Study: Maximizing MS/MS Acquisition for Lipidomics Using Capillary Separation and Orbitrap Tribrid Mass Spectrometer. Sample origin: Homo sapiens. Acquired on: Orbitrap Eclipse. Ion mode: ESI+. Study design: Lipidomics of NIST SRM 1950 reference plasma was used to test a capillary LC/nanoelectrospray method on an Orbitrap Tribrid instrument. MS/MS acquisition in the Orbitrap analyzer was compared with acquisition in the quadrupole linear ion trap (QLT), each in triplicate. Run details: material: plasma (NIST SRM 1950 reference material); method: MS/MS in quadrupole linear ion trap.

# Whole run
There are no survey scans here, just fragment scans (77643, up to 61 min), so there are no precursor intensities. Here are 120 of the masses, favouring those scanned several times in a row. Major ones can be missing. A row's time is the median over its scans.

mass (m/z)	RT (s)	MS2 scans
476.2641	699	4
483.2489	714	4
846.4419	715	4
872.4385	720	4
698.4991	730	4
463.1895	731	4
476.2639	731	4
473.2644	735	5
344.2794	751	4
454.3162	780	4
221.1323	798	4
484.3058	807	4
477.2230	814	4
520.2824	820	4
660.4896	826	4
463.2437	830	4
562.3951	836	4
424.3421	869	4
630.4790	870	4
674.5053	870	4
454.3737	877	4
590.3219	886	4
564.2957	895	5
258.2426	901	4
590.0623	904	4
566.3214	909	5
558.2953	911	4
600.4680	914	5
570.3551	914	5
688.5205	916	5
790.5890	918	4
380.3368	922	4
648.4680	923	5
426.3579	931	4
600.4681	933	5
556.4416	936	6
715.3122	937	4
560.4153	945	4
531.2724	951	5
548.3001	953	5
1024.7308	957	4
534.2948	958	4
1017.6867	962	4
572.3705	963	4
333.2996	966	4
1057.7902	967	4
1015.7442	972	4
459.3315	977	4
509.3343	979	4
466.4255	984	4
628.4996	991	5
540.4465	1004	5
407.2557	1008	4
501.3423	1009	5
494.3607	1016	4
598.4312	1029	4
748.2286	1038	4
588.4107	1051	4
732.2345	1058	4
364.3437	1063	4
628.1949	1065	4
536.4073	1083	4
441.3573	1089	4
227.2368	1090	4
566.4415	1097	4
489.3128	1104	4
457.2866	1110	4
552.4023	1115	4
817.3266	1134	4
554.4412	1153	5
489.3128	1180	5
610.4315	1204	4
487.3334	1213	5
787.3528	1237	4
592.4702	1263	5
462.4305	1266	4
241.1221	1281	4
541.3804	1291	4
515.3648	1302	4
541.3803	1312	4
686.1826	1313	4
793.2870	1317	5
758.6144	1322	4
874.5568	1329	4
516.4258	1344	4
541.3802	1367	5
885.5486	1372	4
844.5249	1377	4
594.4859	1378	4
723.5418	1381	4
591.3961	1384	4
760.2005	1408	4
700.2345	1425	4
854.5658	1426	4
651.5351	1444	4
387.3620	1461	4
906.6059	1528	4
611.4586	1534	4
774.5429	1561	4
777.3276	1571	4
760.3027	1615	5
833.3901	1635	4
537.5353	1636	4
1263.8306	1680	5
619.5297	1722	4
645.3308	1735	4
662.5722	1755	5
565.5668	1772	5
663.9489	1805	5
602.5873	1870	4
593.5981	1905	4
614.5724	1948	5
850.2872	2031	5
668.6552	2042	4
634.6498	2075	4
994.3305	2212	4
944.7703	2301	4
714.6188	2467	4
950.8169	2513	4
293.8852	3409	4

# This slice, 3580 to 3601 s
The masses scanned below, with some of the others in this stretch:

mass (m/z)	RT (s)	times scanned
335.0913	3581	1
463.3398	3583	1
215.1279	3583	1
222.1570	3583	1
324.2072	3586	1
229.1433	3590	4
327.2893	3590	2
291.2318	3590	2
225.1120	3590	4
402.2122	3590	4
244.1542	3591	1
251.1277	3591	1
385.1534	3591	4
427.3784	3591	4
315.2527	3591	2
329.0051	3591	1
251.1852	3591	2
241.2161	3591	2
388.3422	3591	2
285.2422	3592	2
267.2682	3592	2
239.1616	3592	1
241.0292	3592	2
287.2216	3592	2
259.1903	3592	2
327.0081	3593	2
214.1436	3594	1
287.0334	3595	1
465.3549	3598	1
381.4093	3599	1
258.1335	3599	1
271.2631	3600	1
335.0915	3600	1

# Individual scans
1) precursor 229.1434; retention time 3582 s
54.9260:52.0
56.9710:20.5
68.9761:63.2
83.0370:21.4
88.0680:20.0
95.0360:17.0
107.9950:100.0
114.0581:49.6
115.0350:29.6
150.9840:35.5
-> Tentative composition C12H21O4+. Another ion of the same compound would help confirm this.

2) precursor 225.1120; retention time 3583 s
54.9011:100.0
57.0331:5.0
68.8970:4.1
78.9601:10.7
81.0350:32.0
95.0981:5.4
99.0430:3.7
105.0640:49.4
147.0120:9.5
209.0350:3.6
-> Ion formula C12H17O4+; adduct and structure open. A better scan would help confirm this. Some main peaks are unassigned, so the spectrum may be mixed.

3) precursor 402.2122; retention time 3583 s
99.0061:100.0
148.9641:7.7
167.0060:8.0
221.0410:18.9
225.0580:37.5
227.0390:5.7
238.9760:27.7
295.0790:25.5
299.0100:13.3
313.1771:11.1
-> Reads as siloxane background ion. A better scan would help confirm this.

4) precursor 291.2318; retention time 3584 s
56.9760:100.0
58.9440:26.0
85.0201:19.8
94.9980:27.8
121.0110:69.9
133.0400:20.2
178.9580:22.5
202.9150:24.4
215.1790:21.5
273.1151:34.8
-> Tentative composition C19H31O2+. Some main peaks are unassigned, so the spectrum may be mixed.

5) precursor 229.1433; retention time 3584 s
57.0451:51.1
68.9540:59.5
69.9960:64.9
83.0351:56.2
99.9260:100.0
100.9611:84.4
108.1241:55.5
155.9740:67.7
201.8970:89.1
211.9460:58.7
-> Tentative composition C12H21O4+. Another ion of the same compound would help confirm this. Some main peaks are unassigned, so the spectrum may be mixed.

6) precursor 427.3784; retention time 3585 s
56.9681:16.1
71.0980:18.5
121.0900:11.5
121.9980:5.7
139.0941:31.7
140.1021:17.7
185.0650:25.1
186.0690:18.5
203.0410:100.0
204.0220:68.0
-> Ion formula C26H51O4+; adduct and structure open. A better scan would help confirm this. Some main peaks are unassigned, so the spectrum may be mixed.

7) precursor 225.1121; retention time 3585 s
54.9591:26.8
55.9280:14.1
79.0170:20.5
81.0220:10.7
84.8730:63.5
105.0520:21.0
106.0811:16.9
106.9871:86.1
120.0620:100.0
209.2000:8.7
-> Ion formula C12H17O4+; adduct and structure open. A better scan would help confirm this. Some main peaks are unassigned, so the spectrum may be mixed.

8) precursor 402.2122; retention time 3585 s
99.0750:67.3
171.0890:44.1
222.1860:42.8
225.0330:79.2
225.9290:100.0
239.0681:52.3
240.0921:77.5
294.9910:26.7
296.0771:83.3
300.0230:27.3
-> Reads as siloxane background ion. A better scan would help confirm this.

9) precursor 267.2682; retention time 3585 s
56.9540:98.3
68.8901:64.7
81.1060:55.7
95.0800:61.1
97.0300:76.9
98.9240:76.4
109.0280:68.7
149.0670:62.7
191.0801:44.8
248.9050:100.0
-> Tentative composition C18H35O+. Some main peaks are unassigned, so the spectrum may be mixed.

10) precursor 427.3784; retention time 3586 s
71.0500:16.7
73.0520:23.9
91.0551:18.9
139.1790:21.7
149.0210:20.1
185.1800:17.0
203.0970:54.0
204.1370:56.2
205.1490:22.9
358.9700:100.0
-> Ion formula C26H51O4+; adduct and structure open. A better scan would help confirm this. Some main peaks are unassigned, so the spectrum may be mixed.

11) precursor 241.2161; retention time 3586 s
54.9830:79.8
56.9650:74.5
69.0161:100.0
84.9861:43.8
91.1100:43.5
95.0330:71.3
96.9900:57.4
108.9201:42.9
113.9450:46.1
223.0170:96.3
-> Tentative composition C15H29O2+. Some main peaks are unassigned, so the spectrum may be mixed.

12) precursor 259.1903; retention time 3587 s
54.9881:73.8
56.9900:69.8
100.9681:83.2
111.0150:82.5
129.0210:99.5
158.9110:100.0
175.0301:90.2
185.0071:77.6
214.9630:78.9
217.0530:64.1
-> Tentative composition C14H27O4+. Some main peaks are unassigned, so the spectrum may be mixed.

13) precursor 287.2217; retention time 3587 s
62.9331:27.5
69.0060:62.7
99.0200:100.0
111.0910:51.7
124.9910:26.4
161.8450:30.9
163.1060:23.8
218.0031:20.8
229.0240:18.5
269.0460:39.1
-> Tentative composition C16H31O4+. A better scan would help confirm this. Some main peaks are unassigned, so the spectrum may be mixed.

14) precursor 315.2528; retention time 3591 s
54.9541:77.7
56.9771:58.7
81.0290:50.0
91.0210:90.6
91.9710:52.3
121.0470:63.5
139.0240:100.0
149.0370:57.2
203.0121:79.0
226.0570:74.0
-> Tentative composition C18H35O4+. A better scan would help confirm this. Some main peaks are unassigned, so the spectrum may be mixed.

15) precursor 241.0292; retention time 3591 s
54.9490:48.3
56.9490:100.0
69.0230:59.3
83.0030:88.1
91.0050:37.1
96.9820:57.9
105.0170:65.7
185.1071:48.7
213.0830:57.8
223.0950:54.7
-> Tentative composition C12H10NaO2S+. Another ion of the same compound would help confirm this. Some main peaks are unassigned, so the spectrum may be mixed.

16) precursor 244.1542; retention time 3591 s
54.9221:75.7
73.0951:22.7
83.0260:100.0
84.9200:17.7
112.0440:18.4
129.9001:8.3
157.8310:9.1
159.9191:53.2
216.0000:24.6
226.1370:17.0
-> Tentative composition C12H22NO4+. Some main peaks are unassigned, so the spectrum may be mixed.

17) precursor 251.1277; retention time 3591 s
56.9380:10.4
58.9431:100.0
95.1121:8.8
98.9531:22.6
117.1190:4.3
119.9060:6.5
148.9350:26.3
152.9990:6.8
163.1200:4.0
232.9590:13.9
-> Ion formula C14H19O4+; adduct and structure open. A better scan would help confirm this. Some main peaks are unassigned, so the spectrum may be mixed.

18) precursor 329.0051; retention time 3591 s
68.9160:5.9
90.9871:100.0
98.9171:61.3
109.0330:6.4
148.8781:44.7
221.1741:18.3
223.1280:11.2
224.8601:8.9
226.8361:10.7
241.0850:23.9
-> Reads as inorganic or metal-containing ion.

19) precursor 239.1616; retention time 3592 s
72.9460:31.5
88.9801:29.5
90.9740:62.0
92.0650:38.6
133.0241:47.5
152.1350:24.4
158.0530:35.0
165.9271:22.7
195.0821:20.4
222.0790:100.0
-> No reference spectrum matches. Formula: undetermined.

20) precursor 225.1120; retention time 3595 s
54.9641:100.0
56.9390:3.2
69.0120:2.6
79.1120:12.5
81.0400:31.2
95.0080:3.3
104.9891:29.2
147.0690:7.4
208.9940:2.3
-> Ion formula C12H17O4+; adduct and structure open. A better scan would help confirm this. Some main peaks are unassigned, so the spectrum may be mixed.

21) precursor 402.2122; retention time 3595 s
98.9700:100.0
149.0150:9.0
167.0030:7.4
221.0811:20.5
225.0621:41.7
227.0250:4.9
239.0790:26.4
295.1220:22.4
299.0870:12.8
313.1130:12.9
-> Reads as siloxane background ion. A better scan would help confirm this.

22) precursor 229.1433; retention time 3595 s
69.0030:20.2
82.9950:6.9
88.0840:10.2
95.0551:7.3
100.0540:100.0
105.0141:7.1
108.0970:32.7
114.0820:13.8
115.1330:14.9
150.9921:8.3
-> Tentative composition C12H21O4+. Another ion of the same compound would help confirm this. Some main peaks are unassigned, so the spectrum may be mixed.

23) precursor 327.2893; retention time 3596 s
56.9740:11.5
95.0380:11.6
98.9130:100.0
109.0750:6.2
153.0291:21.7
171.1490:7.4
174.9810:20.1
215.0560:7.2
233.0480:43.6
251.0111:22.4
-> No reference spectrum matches. Formula: undetermined.

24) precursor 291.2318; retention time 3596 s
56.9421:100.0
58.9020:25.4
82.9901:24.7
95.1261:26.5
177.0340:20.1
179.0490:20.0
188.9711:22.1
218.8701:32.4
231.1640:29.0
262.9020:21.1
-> Tentative composition C19H31O2+. Some main peaks are unassigned, so the spectrum may be mixed.

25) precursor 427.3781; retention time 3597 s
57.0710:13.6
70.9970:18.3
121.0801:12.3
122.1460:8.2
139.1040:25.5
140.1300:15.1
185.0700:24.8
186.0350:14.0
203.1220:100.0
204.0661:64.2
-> Ion formula C26H51O4+; adduct and structure open. A better scan would help confirm this. Some main peaks are unassigned, so the spectrum may be mixed.

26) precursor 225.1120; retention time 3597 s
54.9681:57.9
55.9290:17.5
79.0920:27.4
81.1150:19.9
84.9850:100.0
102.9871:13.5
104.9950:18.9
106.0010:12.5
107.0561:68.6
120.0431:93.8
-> Ion formula C12H17O4+; adduct and structure open. A better scan would help confirm this. Some main peaks are unassigned, so the spectrum may be mixed.

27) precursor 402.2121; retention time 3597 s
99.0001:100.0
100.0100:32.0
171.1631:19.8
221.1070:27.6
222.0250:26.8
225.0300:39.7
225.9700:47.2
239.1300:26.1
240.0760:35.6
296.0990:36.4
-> Reads as siloxane background ion. A better scan would help confirm this.

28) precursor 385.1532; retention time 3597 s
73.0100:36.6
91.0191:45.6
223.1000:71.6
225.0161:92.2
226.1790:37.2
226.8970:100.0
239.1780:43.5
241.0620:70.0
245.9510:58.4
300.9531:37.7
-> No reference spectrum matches. Formula: undetermined. Neutral losses: C6H10O5 to 223.1000.

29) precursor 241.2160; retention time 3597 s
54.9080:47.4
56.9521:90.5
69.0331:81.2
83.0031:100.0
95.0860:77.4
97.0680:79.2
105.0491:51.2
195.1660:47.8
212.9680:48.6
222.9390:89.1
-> Tentative composition C15H29O2+. Some main peaks are unassigned, so the spectrum may be mixed.

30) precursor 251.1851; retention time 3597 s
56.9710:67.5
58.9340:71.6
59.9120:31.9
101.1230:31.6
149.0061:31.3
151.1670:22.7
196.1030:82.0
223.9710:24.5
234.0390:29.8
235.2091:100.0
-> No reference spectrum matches. Formula: undetermined.

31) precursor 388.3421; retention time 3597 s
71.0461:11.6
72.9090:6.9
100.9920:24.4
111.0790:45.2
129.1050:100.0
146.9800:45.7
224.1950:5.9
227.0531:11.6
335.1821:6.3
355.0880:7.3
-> Tentative composition C22H46NO4+. A better scan would help confirm this. Some main peaks are unassigned, so the spectrum may be mixed.

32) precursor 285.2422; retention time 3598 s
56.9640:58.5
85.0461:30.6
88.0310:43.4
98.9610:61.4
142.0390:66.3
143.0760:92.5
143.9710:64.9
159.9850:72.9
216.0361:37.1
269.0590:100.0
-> Tentative composition C17H33O3+. Some main peaks are unassigned, so the spectrum may be mixed.

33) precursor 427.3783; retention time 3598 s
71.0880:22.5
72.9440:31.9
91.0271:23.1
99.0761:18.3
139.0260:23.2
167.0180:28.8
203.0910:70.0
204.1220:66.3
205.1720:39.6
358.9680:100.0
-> Ion formula C26H51O4+; adduct and structure open. A better scan would help confirm this. Some main peaks are unassigned, so the spectrum may be mixed.

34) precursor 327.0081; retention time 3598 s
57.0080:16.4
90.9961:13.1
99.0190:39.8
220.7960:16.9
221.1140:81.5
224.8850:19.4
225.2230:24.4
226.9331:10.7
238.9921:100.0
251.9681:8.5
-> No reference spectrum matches. Formula: undetermined.

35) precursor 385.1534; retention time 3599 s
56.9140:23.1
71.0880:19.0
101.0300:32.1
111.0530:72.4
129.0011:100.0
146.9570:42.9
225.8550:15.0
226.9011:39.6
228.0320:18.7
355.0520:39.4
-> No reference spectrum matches. Formula: undetermined.

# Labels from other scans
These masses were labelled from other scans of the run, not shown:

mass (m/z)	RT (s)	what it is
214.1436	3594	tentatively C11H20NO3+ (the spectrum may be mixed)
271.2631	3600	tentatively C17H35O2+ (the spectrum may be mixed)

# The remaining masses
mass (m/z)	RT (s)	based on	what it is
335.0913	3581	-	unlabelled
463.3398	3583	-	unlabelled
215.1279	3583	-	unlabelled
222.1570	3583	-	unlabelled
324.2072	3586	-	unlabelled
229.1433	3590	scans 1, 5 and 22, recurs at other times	tentatively C12H21O4+ (perhaps background, or a peak's tail)
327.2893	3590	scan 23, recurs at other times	unlabelled (perhaps background, or a peak's tail)
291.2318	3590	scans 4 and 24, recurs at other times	tentatively C19H31O2+ (the spectrum may be mixed) (perhaps background, or a peak's tail)
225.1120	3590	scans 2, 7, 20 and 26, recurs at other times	probably C12H17O4+ (the spectrum may be mixed) (perhaps background, or a peak's tail)
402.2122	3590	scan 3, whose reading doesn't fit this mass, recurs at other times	unlabelled (perhaps background, or a peak's tail)
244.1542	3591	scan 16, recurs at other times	tentatively C12H22NO4+ (the spectrum may be mixed) (perhaps background, or a peak's tail)
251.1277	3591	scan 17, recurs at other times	probably C14H19O4+ (the spectrum may be mixed) (perhaps background, or a peak's tail)
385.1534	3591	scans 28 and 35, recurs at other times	unlabelled (perhaps background, or a peak's tail)
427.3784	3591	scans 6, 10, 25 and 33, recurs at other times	probably C26H51O4+ (the spectrum may be mixed) (perhaps background, or a peak's tail)
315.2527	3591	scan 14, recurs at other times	tentatively C18H35O4+ (the spectrum may be mixed) (perhaps background, or a peak's tail)
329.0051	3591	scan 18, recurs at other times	probably an inorganic or metal-containing ion (perhaps background, or a peak's tail)
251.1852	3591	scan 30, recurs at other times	unlabelled (perhaps background, or a peak's tail)
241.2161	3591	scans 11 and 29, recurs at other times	tentatively C15H29O2+ (the spectrum may be mixed) (perhaps background, or a peak's tail)
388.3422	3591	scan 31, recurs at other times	tentatively C22H46NO4+ (the spectrum may be mixed) (perhaps background, or a peak's tail)
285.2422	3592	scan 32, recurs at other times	tentatively C17H33O3+ (the spectrum may be mixed) (perhaps background, or a peak's tail)
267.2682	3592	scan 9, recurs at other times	tentatively C18H35O+ (the spectrum may be mixed) (perhaps background, or a peak's tail)
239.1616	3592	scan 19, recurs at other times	unlabelled (perhaps background, or a peak's tail)
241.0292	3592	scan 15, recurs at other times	tentatively C12H10NaO2S+ (the spectrum may be mixed) (perhaps background, or a peak's tail)
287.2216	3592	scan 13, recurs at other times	tentatively C16H31O4+ (the spectrum may be mixed) (perhaps background, or a peak's tail)
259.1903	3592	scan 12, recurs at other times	tentatively C14H27O4+ (the spectrum may be mixed) (perhaps background, or a peak's tail)
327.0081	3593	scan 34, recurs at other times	unlabelled (perhaps background, or a peak's tail)
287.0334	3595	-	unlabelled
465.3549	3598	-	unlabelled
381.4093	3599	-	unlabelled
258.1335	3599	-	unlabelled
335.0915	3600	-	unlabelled